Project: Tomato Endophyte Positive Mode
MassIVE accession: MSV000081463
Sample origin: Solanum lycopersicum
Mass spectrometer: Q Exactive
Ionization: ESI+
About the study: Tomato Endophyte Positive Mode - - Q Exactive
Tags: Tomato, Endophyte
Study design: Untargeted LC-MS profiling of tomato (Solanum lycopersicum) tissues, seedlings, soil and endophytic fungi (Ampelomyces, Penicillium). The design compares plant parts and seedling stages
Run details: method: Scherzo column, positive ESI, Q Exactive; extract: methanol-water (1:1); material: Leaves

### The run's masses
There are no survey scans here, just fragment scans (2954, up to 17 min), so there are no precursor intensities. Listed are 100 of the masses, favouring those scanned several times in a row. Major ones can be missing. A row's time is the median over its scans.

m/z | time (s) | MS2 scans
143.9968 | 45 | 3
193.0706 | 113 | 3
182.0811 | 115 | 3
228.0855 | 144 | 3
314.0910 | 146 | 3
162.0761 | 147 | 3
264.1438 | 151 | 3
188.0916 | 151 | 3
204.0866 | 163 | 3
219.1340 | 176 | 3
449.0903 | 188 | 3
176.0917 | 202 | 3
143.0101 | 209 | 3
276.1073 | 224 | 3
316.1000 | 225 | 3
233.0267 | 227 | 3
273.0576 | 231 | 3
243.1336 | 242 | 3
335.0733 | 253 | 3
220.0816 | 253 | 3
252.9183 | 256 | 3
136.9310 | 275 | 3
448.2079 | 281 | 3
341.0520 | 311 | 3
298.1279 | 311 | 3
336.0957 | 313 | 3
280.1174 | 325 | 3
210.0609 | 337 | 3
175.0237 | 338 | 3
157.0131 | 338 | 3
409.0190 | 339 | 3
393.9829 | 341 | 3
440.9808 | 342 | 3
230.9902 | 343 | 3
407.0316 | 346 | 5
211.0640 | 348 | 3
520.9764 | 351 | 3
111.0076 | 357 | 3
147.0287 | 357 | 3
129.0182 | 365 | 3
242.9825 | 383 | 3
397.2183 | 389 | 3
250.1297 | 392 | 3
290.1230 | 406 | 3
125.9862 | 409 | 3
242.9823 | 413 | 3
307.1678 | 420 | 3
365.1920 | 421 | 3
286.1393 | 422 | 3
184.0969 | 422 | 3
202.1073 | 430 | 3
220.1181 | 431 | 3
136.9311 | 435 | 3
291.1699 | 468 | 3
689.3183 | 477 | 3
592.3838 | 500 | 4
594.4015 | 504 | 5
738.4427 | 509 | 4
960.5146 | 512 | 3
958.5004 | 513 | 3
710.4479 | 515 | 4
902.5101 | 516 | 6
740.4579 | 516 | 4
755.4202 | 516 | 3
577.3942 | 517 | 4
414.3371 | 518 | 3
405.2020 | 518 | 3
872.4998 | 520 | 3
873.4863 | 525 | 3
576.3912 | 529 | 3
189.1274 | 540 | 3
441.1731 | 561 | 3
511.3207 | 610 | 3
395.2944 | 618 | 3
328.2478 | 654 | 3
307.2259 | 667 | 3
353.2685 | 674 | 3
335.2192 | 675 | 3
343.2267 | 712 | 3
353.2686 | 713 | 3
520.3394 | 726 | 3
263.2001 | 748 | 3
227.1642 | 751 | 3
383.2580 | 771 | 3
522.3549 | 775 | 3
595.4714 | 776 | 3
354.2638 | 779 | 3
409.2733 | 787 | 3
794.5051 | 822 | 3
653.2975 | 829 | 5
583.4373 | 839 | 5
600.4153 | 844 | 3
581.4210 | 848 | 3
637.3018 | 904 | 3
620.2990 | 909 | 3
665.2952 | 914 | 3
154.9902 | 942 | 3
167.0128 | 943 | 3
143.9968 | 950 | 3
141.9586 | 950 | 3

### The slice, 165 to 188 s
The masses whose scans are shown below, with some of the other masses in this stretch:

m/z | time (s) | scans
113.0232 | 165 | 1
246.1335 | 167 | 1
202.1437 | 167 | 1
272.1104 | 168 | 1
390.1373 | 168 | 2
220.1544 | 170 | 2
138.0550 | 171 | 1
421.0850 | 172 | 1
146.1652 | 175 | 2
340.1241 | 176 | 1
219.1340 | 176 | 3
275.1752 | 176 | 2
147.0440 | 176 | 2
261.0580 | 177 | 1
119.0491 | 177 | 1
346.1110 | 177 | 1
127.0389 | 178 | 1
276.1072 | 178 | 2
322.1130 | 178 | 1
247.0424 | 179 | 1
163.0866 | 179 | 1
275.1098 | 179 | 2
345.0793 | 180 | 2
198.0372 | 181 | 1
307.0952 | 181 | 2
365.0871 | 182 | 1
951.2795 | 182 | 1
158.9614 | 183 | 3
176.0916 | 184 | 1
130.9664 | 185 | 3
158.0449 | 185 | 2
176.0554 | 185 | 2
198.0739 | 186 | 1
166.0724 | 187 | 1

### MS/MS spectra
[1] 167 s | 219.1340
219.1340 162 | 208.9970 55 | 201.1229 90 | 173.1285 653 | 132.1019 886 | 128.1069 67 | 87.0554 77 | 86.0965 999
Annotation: Level 3: C9H18N2O4 | [M+H]+ | Serylleucine or isomer | CC(C)CC(NC(=O)C(N)CO)C(=O)O.
Peaks: 219.1340 C9H19N2O4+ precursor; 201.1229 C9H17N2O3+ (loss of H2O); 173.1285 C8H17N2O2+ (loss of CH2O2); 132.1019 C6H14NO2+ (loss of C3H5NO2); 87.0554 C3H7N2O+ (loss of C6H12O3); 86.0965 C5H12N+ (loss of C4H7NO4)

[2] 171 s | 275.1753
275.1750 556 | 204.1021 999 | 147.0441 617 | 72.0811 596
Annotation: Best ion formula, uncertain: C16H23N2O2+.
Peaks: 275.1750 C16H23N2O2+ precursor; 204.1021 C12H14NO2+ (loss of C4H9N); 147.0441 C9H7O2+ (loss of C7H16N2); 72.0811 C4H10N+

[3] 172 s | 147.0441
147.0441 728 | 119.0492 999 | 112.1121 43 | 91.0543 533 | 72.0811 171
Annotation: Composition C9H7O2+; not identified further.
Peaks: 147.0441 C9H7O2+ precursor; 119.0492 C8H7O+ (loss of CO); 91.0543 C7H7+ (loss of C2O2)

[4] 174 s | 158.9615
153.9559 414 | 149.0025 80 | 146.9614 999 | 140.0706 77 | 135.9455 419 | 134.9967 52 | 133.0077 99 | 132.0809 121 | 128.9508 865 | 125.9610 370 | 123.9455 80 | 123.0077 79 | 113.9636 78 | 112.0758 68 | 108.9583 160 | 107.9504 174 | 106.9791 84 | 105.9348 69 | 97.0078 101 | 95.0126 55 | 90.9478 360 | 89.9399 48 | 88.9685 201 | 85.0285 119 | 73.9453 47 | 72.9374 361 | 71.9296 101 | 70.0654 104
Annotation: Likely salt cluster ion.

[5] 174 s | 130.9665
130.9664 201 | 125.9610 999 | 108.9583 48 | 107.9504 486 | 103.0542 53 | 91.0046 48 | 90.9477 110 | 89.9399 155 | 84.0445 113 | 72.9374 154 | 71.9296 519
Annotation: Likely inorganic or metal-containing ion.

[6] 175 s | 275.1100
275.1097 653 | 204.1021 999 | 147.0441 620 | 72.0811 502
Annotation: Composition C10H20NaO7+; not identified further. This ion alone may not settle the call.

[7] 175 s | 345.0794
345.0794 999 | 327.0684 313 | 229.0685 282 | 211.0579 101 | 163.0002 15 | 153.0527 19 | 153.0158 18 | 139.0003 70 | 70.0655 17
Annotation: Likely formula C12H18O10 ([M+Na]+, ion C12H18NaO10+).
Peaks: 345.0794 C12H18NaO10+ precursor; 327.0684 C12H16NaO9+ (loss of H2O); 229.0685 C8H14NaO6+ (loss of C4H4O4); 211.0579 C8H12NaO5+ (loss of C4H6O5); 163.0002 C6H4NaO4+ (loss of C6H14O6); 153.0527 C6H10NaO3+ (loss of C6H8O7); 153.0158 C5H6NaO4+ (loss of C7H12O6); 139.0003 C4H4NaO4+
Chance of each structure for C12H18O10 [M+Na]+: Lepidimoic acid, CC1OC(O)C(OC2OC(C(=O)O)=CC(O)C2O)C(O)C1O (37%); CC(O)C(O)C(O)C(C=O)OC1OC(C(=O)O)=CC(O)C1O (14%); CC(O)C1OC(O)C(OC2OC(C(=O)O)=CC(O)C2O)C1O (4%); not listed (45%)

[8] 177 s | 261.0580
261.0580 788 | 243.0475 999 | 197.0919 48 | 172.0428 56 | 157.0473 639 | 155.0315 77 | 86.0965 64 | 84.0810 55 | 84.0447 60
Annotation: Likely formula C8H14O8 ([M+Na]+, ion C8H14NaO8+).
Peaks: 261.0580 C8H14NaO8+ precursor; 243.0475 C8H12NaO7+ (loss of H2O); 157.0473 C5H10NaO4+ (loss of C3H4O4); 155.0315 C5H8NaO4+ (loss of C3H6O4)
Chance of each structure for C8H14O8 [M+Na]+: 3-Deoxy-manno-oct-2-ulosonic acid, O=C(O)C1(O)CC(O)C(O)C(C(O)CO)O1 (29%); O=C(O)C1(O)CC(O)C(C(O)C(O)CO)O1 (4%); CC(O)C(O)C(O)C(O)C(O)C(=O)C(=O)O (in silico) (3%); not listed (64%)

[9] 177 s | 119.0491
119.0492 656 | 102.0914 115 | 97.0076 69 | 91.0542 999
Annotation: Composition C8H7O+; not identified further. Possibly formed in the source.
Peaks: 119.0492 C8H7O+ precursor; 91.0542 C7H7+ (loss of CO)

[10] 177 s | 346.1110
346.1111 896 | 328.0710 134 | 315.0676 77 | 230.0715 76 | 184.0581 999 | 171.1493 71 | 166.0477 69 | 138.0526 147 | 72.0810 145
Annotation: Likely formula C12H21NO9 ([M+Na]+, ion C12H21NNaO9+).
Peaks: 346.1111 C12H21NNaO9+ precursor; 315.0676 C11H16NaO9+ (loss of CH5N); 184.0581 C6H11NNaO4+ (loss of C6H10O5); 166.0477 C6H9NNaO3+ (loss of C6H12O6); 138.0526 C5H9NNaO2+; 72.0810 C4H10N+

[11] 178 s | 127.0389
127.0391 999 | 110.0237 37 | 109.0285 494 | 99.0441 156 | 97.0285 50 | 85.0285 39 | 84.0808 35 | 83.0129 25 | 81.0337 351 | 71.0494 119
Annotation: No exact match. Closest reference: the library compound, Cc1cc(O)c(C)o1 ([M+H]+ 113.0597), shifted by +13.9793 (+O -H2). So [M+H]+ of C6H6O3. The scaffold is a hypothesis.
Peaks: 127.0391 C6H7O3+ precursor; 109.0285 C6H5O2+ (loss of H2O); 99.0441 C5H7O2+ (loss of CO); 85.0285 C4H5O2+ (loss of C2H2O); 83.0129 C4H3O2+ (loss of C2H4O); 81.0337 C5H5O+ (loss of CH2O2); 71.0494 C4H7O+ (loss of C2O2)

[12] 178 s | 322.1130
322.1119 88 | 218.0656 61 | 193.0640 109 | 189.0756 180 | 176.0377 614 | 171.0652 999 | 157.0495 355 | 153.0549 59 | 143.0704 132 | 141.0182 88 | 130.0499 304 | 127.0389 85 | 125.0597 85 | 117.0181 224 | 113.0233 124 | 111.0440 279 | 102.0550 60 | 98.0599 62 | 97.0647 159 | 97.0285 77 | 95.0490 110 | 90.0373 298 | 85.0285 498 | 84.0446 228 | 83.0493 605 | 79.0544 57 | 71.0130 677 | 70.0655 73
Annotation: Composition C12H20NO9+; not identified further.
Peaks: 322.1119 C12H20NO9+ precursor; 218.0656 C8H12NO6+ (loss of C4H8O3); 189.0756 C8H13O5+ (loss of C4H7NO4); 171.0652 C8H11O4+ (loss of C4H9NO5); 157.0495 C7H9O4+ (loss of C5H11NO5); 153.0549 C8H9O3+ (loss of C4H11NO6); 143.0704 C7H11O3+ (loss of C5H9NO6); 141.0182 C6H5O4+ (loss of C6H15NO5); 127.0389 C6H7O3+ (loss of C6H13NO6); 125.0597 C7H9O2+ (loss of C5H11NO7); 117.0181 C4H5O4+; 113.0233 C5H5O3+; 111.0440 C6H7O2+; 97.0647 C6H9O+; 97.0285 C5H5O2+; 95.0490 C6H7O+; 85.0285 C4H5O2+; 83.0493 C5H7O+; 79.0544 C6H7+; 71.0130 C3H3O2+

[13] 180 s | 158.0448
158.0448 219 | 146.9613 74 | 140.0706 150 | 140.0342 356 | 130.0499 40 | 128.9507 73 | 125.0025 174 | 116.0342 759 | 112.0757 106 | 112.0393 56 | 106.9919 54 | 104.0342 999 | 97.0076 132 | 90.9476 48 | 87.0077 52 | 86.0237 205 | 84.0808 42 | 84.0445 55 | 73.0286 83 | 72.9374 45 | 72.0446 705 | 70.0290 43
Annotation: Composition C6H8NO4+; not identified further.
Peaks: 158.0448 C6H8NO4+ precursor; 140.0342 C6H6NO3+ (loss of H2O); 130.0499 C5H8NO3+ (loss of CO); 116.0342 C4H6NO3+ (loss of C2H2O); 112.0393 C5H6NO2+ (loss of CH2O2); 104.0342 C3H6NO3+ (loss of C3H2O); 87.0077 C3H3O3+ (loss of C3H5NO); 86.0237 C3H4NO2+ (loss of C3H4O2); 84.0445 C4H6NO+ (loss of C2H2O3); 73.0286 C3H5O2+ (loss of C3H3NO2); 72.0446 C3H6NO+ (loss of C3H2O3); 70.0290 C3H4NO+ (loss of C3H4O3)

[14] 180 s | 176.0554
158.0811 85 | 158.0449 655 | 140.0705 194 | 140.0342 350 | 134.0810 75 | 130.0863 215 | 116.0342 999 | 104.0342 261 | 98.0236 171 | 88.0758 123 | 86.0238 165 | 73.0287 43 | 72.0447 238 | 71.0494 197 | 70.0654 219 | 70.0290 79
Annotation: Composition C6H10NO5+; not identified further.
Peaks: 158.0449 C6H8NO4+ (loss of H2O); 140.0342 C6H6NO3+ (loss of 2 H2O); 116.0342 C4H6NO3+ (loss of C2H4O2); 104.0342 C3H6NO3+ (loss of C3H4O2); 98.0236 C4H4NO2+ (loss of C2H6O3); 88.0758 C4H10NO+ (loss of C2O4); 86.0238 C3H4NO2+ (loss of C3H6O3); 73.0287 C3H5O2+ (loss of C3H5NO3); 72.0447 C3H6NO+ (loss of C3H4O4); 71.0494 C4H7O+ (loss of C2H3NO4); 70.0654 C4H8N+ (loss of C2H2O5); 70.0290 C3H4NO+ (loss of C3H6O4)

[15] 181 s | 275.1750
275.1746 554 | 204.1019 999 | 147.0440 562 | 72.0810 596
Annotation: Likely O=C(C=Cc1ccc(O)cc1)NCCCN1CCCC1 (C16H22N2O2, [M+H]+).
Peaks: 275.1746 C16H23N2O2+ precursor; 204.1019 C12H14NO2+ from *CCCNC(=O)C=Cc1ccc(O)cc1; 147.0440 C9H7O2+ coumaroyl acylium; 72.0810 C4H10N+ from *N1CCCC1
Chance of each structure for C16H22N2O2 [M+H]+: O=C(C=Cc1ccc(O)cc1)NCCCN1CCCC1 (72%); not listed (28%)

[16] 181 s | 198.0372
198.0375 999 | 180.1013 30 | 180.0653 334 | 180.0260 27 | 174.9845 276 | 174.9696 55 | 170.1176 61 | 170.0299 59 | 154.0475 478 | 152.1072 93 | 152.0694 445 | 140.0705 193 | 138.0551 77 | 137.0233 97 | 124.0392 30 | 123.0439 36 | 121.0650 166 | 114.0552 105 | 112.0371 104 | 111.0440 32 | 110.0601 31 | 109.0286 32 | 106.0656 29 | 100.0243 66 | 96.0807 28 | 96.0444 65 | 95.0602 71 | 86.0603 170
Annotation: Best ion formula, uncertain: C6H9NNaO5+.

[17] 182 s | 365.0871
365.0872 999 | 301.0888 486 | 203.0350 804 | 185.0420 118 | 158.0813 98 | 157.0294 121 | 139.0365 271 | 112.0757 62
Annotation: Likely formula C12H22O9S ([M+Na]+, ion C12H22NaO9S+).
Peaks: 365.0872 C12H22NaO9S+ precursor; 301.0888 C11H18NaO8+ (loss of CH4OS); 203.0350 C6H12NaO4S+ (loss of C6H10O5); 139.0365 C5H8NaO3+
Chance of each structure for C12H22O9S [M+Na]+: C[S+]([O-])CCCC(OC1OC(CO)C(O)C(O)C1O)C(=O)O (in silico) (11%); not listed (89%)

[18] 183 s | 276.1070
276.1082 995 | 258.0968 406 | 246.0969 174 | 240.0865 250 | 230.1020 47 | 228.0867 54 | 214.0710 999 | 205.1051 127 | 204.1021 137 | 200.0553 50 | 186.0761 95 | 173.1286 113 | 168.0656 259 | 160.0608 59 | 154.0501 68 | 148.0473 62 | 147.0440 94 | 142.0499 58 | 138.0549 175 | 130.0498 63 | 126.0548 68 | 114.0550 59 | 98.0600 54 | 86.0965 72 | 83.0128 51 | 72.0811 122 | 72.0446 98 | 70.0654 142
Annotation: Composition C11H18NO7+; not identified further.
Peaks: 276.1082 C11H18NO7+ precursor; 258.0968 C11H16NO6+ (loss of H2O); 246.0969 C10H16NO6+ (loss of CH2O); 240.0865 C11H14NO5+ (loss of 2 H2O); 230.1020 C10H16NO5+ (loss of CH2O2); 228.0867 C10H14NO5+ (loss of CH4O2); 214.0710 C9H12NO5+ (loss of C2H6O2); 200.0553 C8H10NO5+ (loss of C3H8O2); 186.0761 C8H12NO4+ (loss of C3H6O3); 168.0656 C8H10NO3+ (loss of C3H8O4); 160.0608 C6H10NO4+ (loss of C5H8O3); 154.0501 C7H8NO3+ (loss of C4H10O4); 147.0440 C9H7O2+; 142.0499 C6H8NO3+ (loss of C5H10O4); 138.0549 C7H8NO2+ (loss of C4H10O5); 130.0498 C5H8NO3+ (loss of C6H10O4); 126.0548 C6H8NO2+ (loss of C5H10O5); 114.0550 C5H8NO2+ (loss of C6H10O5); 98.0600 C5H8NO+ (loss of C6H10O6); 86.0965 C5H12N+ (loss of C6H6O7); 83.0128 C4H3O2+ (loss of C7H15NO5); 72.0811 C4H10N+; 72.0446 C3H6NO+; 70.0654 C4H8N+

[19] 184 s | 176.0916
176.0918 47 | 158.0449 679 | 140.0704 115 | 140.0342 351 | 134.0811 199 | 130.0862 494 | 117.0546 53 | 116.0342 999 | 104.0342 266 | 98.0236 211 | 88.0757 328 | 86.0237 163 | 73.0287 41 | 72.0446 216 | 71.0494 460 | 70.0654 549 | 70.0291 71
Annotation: Likely formula C7H13NO4 ([M+H]+, ion C7H14NO4+).
Peaks: 176.0918 C7H14NO4+ precursor; 140.0704 C7H10NO2+ (loss of 2 H2O); 134.0811 C5H12NO3+ (loss of C2H2O); 130.0862 C6H12NO2+ (loss of CH2O2); 117.0546 C5H9O3+ (loss of C2H5NO); 116.0342 C4H6NO3+ (loss of C3H8O); 104.0342 C3H6NO3+ (loss of C4H8O); 98.0236 C4H4NO2+; 88.0757 C4H10NO+ (loss of C3H4O3); 86.0237 C3H4NO2+ (loss of C4H10O2); 73.0287 C3H5O2+ (loss of C4H9NO2); 72.0446 C3H6NO+ (loss of C4H8O3); 71.0494 C4H7O+ (loss of C3H7NO3); 70.0654 C4H8N+ (loss of C3H6O4); 70.0291 C3H4NO+ (loss of C4H10O3)

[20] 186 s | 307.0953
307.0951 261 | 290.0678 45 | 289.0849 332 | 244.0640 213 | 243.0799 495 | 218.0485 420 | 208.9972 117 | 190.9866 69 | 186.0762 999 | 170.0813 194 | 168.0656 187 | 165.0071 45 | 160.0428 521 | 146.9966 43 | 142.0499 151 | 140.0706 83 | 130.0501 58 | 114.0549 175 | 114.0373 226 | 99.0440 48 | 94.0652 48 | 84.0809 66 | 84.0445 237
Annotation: Best ion formula, uncertain: C11H19N2O6S+.
Peaks: 307.0951 C11H19N2O6S+ precursor; 289.0849 C11H17N2O5S+ (loss of H2O); 244.0640 C10H14NO4S+ (loss of CH5NO2); 243.0799 C10H15N2O3S+ (loss of CH2O2 + H2O); 218.0485 C8H12NO4S+ (loss of C3H7NO2); 186.0762 C8H12NO4+ (loss of C3H7NO2S); 170.0813 C8H12NO3+ (loss of C3H7NO3S); 168.0656 C8H10NO3+ (loss of C3H9NO3S); 160.0428 C6H10NO2S+ (loss of C5H9NO4); 142.0499 C6H8NO3+ (loss of C5H11NO3S); 140.0706 C7H10NO2+ (loss of C4H9NO4S); 130.0501 C5H8NO3+ (loss of C6H11NO3S); 114.0549 C5H8NO2+ (loss of C6H11NO4S); 114.0373 C5H8NS+ (loss of C6H11NO6); 99.0440 C5H7O2+; 94.0652 C6H8N+; 84.0809 C5H10N+; 84.0445 C4H6NO+

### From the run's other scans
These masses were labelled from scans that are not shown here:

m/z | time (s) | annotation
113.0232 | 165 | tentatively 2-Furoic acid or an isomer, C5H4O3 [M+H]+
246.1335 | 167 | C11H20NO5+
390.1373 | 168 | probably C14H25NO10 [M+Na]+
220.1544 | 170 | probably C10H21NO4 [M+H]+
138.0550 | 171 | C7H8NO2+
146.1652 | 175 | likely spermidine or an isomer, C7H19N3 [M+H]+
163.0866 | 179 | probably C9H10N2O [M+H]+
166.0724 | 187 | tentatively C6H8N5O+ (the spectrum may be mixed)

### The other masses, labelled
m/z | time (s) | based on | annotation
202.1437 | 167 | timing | probably [M+H-H2O]+ of the molecule that gives 220.1544 (C10H21NO4)
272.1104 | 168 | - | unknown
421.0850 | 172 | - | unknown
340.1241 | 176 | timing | probably [M+NH4]+ of the molecule that gives 345.0793 (C12H18O10)
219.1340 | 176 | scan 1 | tentatively Serylleucine or an isomer, C9H18N2O4 [M+H]+
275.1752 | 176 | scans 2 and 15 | likely O=C(C=Cc1ccc(O)cc1)NCCCN1CCCC1, C16H22N2O2 [M+H]+
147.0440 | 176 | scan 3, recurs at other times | C9H7O2+ (perhaps background, or a peak's tail)
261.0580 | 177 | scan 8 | probably C8H14O8 [M+Na]+
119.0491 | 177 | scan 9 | probably C8H7O+
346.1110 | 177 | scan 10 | probably C12H21NO9 [M+Na]+
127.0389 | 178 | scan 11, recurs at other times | probably C6H6O3 [M+H]+ (perhaps background, or a peak's tail)
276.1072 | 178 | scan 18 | C11H18NO7+
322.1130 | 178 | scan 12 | C12H20NO9+
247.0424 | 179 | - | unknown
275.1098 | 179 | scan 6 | probably C10H20NaO7+
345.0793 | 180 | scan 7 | probably C12H18O10 [M+Na]+
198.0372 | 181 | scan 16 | tentatively C6H9NNaO5+
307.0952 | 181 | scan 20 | tentatively C11H19N2O6S+
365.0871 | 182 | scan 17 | probably C12H22O9S [M+Na]+
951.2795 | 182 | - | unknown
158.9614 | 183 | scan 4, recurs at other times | probably a salt cluster ion (perhaps background, or a peak's tail)
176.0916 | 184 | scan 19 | probably C7H13NO4 [M+H]+
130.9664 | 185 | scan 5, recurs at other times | probably an inorganic or metal-containing ion (perhaps background, or a peak's tail)
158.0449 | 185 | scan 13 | C6H8NO4+
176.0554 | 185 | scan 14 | C6H10NO5+
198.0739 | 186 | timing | probably [M+Na]+ of the molecule that gives 176.0916 (C7H13NO4)

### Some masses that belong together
- At 170 s, 2 masses probably come from one molecule, C10H21NO4: 220.1544 [M+H]+ and 202.1437 [M+H-H2O]+.
- At 180 s, 2 masses probably come from one molecule, C12H18O10: 345.0793 [M+Na]+ and 340.1241 [M+NH4]+.
- At 184 s, 2 masses probably come from one molecule, C7H13NO4: 176.0916 [M+H]+ and 198.0739 [M+Na]+.